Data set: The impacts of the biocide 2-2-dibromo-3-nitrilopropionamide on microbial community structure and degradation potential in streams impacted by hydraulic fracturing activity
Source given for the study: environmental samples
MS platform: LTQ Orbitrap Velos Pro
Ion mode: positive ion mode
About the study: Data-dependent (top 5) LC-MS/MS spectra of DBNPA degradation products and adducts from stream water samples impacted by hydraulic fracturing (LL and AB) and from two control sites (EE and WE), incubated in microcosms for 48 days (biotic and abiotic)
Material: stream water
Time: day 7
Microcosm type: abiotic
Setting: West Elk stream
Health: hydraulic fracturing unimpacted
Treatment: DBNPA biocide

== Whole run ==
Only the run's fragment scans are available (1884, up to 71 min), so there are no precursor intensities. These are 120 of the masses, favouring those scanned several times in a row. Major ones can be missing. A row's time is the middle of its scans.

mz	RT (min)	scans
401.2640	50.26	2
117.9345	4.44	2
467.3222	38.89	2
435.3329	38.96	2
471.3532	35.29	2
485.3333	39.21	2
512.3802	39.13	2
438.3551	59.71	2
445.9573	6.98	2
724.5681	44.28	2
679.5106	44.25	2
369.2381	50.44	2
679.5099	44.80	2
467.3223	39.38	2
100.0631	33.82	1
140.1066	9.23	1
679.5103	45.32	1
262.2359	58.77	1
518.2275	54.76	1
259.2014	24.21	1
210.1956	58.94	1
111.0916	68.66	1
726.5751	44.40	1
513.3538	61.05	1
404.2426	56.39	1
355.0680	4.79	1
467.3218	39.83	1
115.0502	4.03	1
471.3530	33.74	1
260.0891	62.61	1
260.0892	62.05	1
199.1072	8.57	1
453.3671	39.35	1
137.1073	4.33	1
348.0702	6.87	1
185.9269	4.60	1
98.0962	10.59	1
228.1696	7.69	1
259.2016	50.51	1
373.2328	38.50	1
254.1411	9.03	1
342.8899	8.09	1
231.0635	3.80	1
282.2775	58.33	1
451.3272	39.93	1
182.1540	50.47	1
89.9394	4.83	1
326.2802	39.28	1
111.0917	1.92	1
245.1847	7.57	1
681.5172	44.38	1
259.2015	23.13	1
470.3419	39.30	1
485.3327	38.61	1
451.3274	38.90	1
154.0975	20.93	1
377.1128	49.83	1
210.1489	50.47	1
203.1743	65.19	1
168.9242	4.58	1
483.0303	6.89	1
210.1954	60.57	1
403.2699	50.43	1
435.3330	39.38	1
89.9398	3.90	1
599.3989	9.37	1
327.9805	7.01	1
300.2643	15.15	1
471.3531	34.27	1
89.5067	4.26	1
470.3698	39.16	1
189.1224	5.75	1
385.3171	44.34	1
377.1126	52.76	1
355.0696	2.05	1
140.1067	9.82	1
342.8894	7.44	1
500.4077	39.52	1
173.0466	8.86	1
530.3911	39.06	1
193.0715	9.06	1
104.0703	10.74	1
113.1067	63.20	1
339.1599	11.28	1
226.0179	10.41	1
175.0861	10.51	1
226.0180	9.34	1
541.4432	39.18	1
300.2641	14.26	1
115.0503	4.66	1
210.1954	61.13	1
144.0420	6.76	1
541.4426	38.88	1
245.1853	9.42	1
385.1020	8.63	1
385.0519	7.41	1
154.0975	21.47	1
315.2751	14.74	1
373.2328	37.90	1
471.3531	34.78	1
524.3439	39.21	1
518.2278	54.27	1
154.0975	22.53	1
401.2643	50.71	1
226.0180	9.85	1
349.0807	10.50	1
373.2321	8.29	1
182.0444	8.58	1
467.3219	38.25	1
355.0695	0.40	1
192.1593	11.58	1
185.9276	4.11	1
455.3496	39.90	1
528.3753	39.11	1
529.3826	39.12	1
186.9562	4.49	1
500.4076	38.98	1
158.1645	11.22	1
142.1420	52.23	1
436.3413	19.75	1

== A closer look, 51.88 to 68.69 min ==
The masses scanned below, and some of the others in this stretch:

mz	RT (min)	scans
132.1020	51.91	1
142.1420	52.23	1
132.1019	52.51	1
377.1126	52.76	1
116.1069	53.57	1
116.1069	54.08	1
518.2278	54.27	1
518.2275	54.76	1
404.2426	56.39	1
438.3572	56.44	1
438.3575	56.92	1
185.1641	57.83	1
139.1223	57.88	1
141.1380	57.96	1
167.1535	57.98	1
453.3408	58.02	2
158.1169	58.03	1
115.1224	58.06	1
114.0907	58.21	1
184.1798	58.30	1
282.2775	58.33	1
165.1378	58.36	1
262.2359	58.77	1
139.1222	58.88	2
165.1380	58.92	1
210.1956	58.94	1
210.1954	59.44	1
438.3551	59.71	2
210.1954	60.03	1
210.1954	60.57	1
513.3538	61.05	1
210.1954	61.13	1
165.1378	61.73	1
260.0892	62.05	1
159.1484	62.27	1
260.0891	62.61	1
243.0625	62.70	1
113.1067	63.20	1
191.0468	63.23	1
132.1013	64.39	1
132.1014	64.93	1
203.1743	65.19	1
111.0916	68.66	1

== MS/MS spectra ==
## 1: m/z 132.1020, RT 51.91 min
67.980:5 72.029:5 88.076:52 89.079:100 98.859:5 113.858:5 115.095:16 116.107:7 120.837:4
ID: C6H14NO2+; most likely C6H13NO2 as [M+H]+. No structure assigned. Much of the strong signal is not assigned to this ion.

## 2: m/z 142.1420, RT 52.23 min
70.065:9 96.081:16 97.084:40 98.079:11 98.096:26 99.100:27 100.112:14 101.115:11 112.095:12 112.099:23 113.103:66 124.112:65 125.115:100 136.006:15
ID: Ion formula C8H17N2+; adduct and structure open. What was isolated is the M+1 isotope of that ion.

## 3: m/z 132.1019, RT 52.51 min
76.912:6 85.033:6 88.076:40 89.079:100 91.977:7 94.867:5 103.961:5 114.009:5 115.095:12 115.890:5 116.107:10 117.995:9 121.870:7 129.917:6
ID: C6H14NO2+; most likely C6H13NO2 as [M+H]+. No structure assigned. Much of the strong signal is not assigned to this ion.

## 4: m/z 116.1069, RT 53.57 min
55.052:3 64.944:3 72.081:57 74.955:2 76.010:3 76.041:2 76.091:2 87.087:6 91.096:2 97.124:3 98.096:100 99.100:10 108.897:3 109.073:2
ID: Ion formula probably C6H14NO+. This spectrum alone may not be enough to confirm it. (p = 0.63).
Peak formulas, by exact mass:
m/z 98.096 C6H12N+
m/z 72.081 C4H10N+

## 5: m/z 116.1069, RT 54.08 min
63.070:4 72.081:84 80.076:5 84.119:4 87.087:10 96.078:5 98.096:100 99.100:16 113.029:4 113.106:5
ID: Ion formula probably C6H14NO+. Possibly formed in the source. (p = 0.87).
Peak formulas, by exact mass:
m/z 98.096 C6H12N+
m/z 72.081 C4H10N+

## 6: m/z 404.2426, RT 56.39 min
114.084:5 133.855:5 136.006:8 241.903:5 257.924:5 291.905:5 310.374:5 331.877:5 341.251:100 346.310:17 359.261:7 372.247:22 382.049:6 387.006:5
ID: Ion formula probably C23H34NO5+.

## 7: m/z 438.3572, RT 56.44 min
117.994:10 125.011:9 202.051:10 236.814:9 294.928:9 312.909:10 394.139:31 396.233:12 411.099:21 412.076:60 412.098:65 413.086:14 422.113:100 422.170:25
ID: Ion formula probably C26H48NO4+. Much of the strong signal is not assigned to this ion.

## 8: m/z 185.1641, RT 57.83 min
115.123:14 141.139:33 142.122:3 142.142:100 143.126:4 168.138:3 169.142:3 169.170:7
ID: Ion formula C10H21N2O+; adduct and structure open. Much of the strong signal is not assigned to this ion.

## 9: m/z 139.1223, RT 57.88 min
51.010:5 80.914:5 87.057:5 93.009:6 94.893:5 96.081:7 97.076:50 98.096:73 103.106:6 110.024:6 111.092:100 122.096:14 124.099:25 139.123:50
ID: Ion formula C8H15N2+; adduct and structure open. (p = 1.00).
Peak formulas, by exact mass:
m/z 139.123 C8H15N2+ (precursor)
m/z 122.096 C8H12N+
m/z 111.092 C6H11N2+
m/z 98.096 C6H12N+
m/z 97.076 C5H9N2+
m/z 96.081 C6H10N+

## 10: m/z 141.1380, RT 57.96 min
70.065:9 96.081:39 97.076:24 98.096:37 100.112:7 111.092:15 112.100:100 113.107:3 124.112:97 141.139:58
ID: C8H17N2+; most likely C8H16N2 as [M+H]+. No structure assigned. (p = 0.98).
Peak formulas, by exact mass:
m/z 141.139 C8H17N2+ (precursor)
m/z 124.112 C8H14N+
m/z 111.092 C6H11N2+
m/z 100.112 C6H14N+
m/z 98.096 C6H12N+
m/z 97.076 C5H9N2+
m/z 96.081 C6H10N+
m/z 70.065 C4H8N+

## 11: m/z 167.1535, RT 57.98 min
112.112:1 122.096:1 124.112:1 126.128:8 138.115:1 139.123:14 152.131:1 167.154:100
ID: Ion formula C10H19N2+; adduct and structure open. (p = 1.00).
Peak formulas, by exact mass:
m/z 167.154 C10H19N2+ (precursor)
m/z 139.123 C8H15N2+
m/z 126.128 C8H16N+
m/z 124.112 C8H14N+
m/z 122.096 C8H12N+

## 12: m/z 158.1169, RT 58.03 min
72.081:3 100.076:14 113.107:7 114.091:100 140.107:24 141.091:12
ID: C8H16NO2+; most likely C8H15NO2 as [M+H]+. No structure assigned. (p = 0.86).
Peak formulas, by exact mass:
m/z 141.091 C8H13O2+
m/z 140.107 C8H14NO+
m/z 114.091 C6H12NO+
m/z 100.076 C5H10NO+

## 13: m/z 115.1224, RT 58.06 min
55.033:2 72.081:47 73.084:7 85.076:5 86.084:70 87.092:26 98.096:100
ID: C6H15N2+; most likely C6H14N2 as [M+H]+. No structure assigned. (p = 0.97).
Peak formulas, by exact mass:
m/z 98.096 C6H12N+
m/z 87.092 C4H11N2+
m/z 85.076 C4H9N2+
m/z 72.081 C4H10N+

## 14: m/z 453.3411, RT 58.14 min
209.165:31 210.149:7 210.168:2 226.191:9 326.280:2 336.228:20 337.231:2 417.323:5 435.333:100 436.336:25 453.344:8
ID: Ion formula C24H45N4O4+; adduct and structure open. (p = 1.00). Likely class: Lactams.
Peak formulas, by exact mass:
m/z 453.344 C24H45N4O4+ (precursor)
m/z 435.333 C24H43N4O3+
m/z 417.323 C24H41N4O2+
m/z 336.228 C18H30N3O3+
m/z 226.191 C12H24N3O+
m/z 210.149 C12H20NO2+
m/z 209.165 C12H21N2O+

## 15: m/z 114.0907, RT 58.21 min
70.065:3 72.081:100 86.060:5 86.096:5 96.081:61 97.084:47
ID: C6H12NO+; most likely C6H11NO as [M+H]+. No structure assigned. (p = 0.96).
Peak formulas, by exact mass:
m/z 96.081 C6H10N+
m/z 86.096 C5H12N+
m/z 86.060 C4H8NO+
m/z 72.081 C4H10N+

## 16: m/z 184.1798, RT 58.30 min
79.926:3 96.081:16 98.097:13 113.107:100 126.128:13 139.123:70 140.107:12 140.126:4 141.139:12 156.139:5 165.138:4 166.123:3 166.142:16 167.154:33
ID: Ion formula C10H22N3+; adduct and structure open. (p = 1.00).
Peak formulas, by exact mass:
m/z 167.154 C10H19N2+
m/z 141.139 C8H17N2+
m/z 139.123 C8H15N2+
m/z 126.128 C8H16N+
m/z 113.107 C6H13N2+
m/z 98.097 C6H12N+
m/z 96.081 C6H10N+

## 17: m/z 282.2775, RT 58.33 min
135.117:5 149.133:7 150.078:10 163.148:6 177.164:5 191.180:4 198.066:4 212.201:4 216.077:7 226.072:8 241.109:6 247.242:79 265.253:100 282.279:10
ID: Losses from the precursor: NH3 to 265.253. Formula candidates: C18H36NO+, score 0.81. The first would be C18H35NO as [M+H]+. If C18H36NO+: assigned ions: 265.253 C18H33O+, 247.242 C18H31+, 212.201 C13H26NO+, 149.133 C11H17+, 135.117 C10H15+. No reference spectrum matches.

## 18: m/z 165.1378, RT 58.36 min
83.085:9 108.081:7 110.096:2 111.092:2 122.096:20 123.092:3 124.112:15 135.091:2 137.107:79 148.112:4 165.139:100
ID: Ion formula probably C10H17N2+. (p = 0.54).
Peak formulas, by exact mass:
m/z 165.139 C10H17N2+ (precursor)
m/z 148.112 C10H14N+
m/z 137.107 C8H13N2+
m/z 124.112 C8H14N+
m/z 122.096 C8H12N+
m/z 108.081 C7H10N+
m/z 83.085 C6H11+

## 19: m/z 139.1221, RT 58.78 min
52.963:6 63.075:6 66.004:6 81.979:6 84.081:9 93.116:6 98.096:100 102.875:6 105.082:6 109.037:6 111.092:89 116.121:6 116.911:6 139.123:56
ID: Ion formula probably C8H15N2+. A better scan would help confirm this. (p = 0.64).
Peak formulas, by exact mass:
m/z 139.123 C8H15N2+ (precursor)
m/z 111.092 C6H11N2+
m/z 98.096 C6H12N+
m/z 84.081 C5H10N+

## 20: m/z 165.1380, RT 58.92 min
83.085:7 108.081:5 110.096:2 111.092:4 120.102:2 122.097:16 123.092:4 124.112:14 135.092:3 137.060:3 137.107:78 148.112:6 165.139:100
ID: Ion formula probably C10H17N2+. (p = 0.54).
Peak formulas, by exact mass:
m/z 165.139 C10H17N2+ (precursor)
m/z 148.112 C10H14N+
m/z 137.107 C8H13N2+
m/z 124.112 C8H14N+
m/z 123.092 C7H11N2+
m/z 122.097 C8H12N+
m/z 111.092 C6H11N2+
m/z 108.081 C7H10N+
m/z 83.085 C6H11+
Candidates for C10H16N2 [M+H]+, with the chance of each:
decanedinitrile, N#CCCCCCCCCC#N 0.09
C1=C(C2=NCCCC2)CCCN1 0.08
other 0.83

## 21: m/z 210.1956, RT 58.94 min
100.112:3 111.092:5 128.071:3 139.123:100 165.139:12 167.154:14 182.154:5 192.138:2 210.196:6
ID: Ion formula C12H24N3+; adduct and structure open. (p = 0.98).
Peak formulas, by exact mass:
m/z 210.196 C12H24N3+ (precursor)
m/z 167.154 C10H19N2+
m/z 165.139 C10H17N2+
m/z 139.123 C8H15N2+
m/z 111.092 C6H11N2+

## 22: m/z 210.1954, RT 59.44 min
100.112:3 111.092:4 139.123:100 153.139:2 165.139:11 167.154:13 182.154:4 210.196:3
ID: Ion formula C12H24N3+; adduct and structure open. (p = 0.98).
Peak formulas, by exact mass:
m/z 210.196 C12H24N3+ (precursor)
m/z 167.154 C10H19N2+
m/z 165.139 C10H17N2+
m/z 139.123 C8H15N2+

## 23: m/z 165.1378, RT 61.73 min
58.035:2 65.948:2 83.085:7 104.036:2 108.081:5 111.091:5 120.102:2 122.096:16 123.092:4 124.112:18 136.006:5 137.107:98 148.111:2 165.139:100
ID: Ion formula probably C10H17N2+. (p = 0.54).
Peak formulas, by exact mass:
m/z 165.139 C10H17N2+ (precursor)
m/z 137.107 C8H13N2+
m/z 124.112 C8H14N+
m/z 123.092 C7H11N2+
m/z 122.096 C8H12N+
m/z 111.091 C6H11N2+
m/z 108.081 C7H10N+
m/z 83.085 C6H11+
Candidates for C10H16N2 [M+H]+, with the chance of each:
decanedinitrile, N#CCCCCCCCCC#N 0.09
C1=C(C2=NCCCC2)CCCN1 0.08
other 0.83

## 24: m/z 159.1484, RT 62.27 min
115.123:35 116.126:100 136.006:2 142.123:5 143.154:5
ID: C8H19N2O+; most likely C8H18N2O as [M+H]+. No structure assigned. Much of the strong signal is not assigned to this ion.

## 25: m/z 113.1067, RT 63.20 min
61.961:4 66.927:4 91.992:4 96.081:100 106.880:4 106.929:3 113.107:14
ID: C6H13N2+; most likely C6H12N2 as [M+H]+. No structure assigned. (p = 0.91).
Peak formulas, by exact mass:
m/z 113.107 C6H13N2+ (precursor)
m/z 96.081 C6H10N+

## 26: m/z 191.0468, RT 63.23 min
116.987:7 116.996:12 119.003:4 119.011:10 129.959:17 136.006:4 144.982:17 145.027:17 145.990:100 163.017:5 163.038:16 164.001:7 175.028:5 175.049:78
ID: Reads as metal adduct ion. (p = 0.59)

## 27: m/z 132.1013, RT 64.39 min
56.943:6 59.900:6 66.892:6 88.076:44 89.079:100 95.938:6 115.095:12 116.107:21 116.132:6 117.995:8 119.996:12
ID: C6H14NO2+; most likely C6H13NO2 as [M+H]+. No structure assigned. Much of the strong signal is not assigned to this ion.

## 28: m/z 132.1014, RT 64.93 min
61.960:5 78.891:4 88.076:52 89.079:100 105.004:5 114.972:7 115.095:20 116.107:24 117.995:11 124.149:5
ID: C6H14NO2+; most likely C6H13NO2 as [M+H]+. No structure assigned. Much of the strong signal is not assigned to this ion.

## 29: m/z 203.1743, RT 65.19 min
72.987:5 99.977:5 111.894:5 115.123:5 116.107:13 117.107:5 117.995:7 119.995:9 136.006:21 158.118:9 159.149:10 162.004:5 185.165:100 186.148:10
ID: Ion formula probably C10H23N2O2+. (p = 0.76).
Peak formulas, by exact mass:
m/z 186.148 C10H20NO2+
m/z 185.165 C10H21N2O+
m/z 159.149 C8H19N2O+
m/z 158.118 C8H16NO2+
m/z 116.107 C6H14NO+
m/z 115.123 C6H15N2+

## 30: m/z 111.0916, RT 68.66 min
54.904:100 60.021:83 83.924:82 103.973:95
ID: Ion formula C6H11N2+; adduct and structure open. Much of the strong signal is not assigned to this ion.

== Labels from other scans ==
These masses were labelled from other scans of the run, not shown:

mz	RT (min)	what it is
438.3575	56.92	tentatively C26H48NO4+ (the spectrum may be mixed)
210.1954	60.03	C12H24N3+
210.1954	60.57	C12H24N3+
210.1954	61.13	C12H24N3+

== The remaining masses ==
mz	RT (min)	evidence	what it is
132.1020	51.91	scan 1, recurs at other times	probably C6H13NO2 [M+H]+ (the spectrum may be mixed) (perhaps background, or a peak's tail)
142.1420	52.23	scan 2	perhaps an isotope peak of C8H17N2+
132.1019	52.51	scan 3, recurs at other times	probably C6H13NO2 [M+H]+ (the spectrum may be mixed) (perhaps background, or a peak's tail)
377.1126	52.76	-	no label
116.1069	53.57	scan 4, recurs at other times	tentatively C6H14NO+ (perhaps background, or a peak's tail)
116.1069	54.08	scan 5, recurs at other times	tentatively C6H14NO+ (perhaps background, or a peak's tail)
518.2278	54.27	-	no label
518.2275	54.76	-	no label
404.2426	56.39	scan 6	tentatively C23H34NO5+
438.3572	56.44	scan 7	tentatively C26H48NO4+ (the spectrum may be mixed)
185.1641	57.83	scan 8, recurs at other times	probably C10H21N2O+ (the spectrum may be mixed) (perhaps background, or a peak's tail)
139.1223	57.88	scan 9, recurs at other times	C8H15N2+ (perhaps background, or a peak's tail)
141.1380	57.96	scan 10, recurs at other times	probably C8H16N2 [M+H]+ (perhaps background, or a peak's tail)
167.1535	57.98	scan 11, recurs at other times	C10H19N2+ (perhaps background, or a peak's tail)
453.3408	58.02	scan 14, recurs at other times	C24H45N4O4+ (perhaps background, or a peak's tail)
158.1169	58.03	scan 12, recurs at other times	probably C8H15NO2 [M+H]+ (perhaps background, or a peak's tail)
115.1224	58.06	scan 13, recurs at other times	probably C6H14N2 [M+H]+ (perhaps background, or a peak's tail)
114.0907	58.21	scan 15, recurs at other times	probably C6H11NO [M+H]+ (perhaps background, or a peak's tail)
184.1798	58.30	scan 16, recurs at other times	C10H22N3+ (perhaps background, or a peak's tail)
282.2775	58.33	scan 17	no label
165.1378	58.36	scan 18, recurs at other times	tentatively C10H17N2+ (perhaps background, or a peak's tail)
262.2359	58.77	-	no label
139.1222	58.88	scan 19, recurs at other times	tentatively C8H15N2+ (perhaps background, or a peak's tail)
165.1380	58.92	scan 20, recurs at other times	tentatively C10H17N2+ (perhaps background, or a peak's tail)
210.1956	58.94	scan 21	C12H24N3+
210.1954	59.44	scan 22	C12H24N3+
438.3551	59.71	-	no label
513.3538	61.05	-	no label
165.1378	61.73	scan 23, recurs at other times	tentatively C10H17N2+ (perhaps background, or a peak's tail)
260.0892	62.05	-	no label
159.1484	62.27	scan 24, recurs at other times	probably C8H18N2O [M+H]+ (the spectrum may be mixed) (perhaps background, or a peak's tail)
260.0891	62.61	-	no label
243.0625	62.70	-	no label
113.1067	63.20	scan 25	probably C6H12N2 [M+H]+
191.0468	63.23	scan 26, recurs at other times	probably a metal adduct ion (perhaps background, or a peak's tail)
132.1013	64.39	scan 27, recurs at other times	probably C6H13NO2 [M+H]+ (the spectrum may be mixed) (perhaps background, or a peak's tail)
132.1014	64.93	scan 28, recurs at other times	probably C6H13NO2 [M+H]+ (the spectrum may be mixed) (perhaps background, or a peak's tail)
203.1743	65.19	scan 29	tentatively C10H23N2O2+
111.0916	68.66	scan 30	probably C6H11N2+ (the spectrum may be mixed)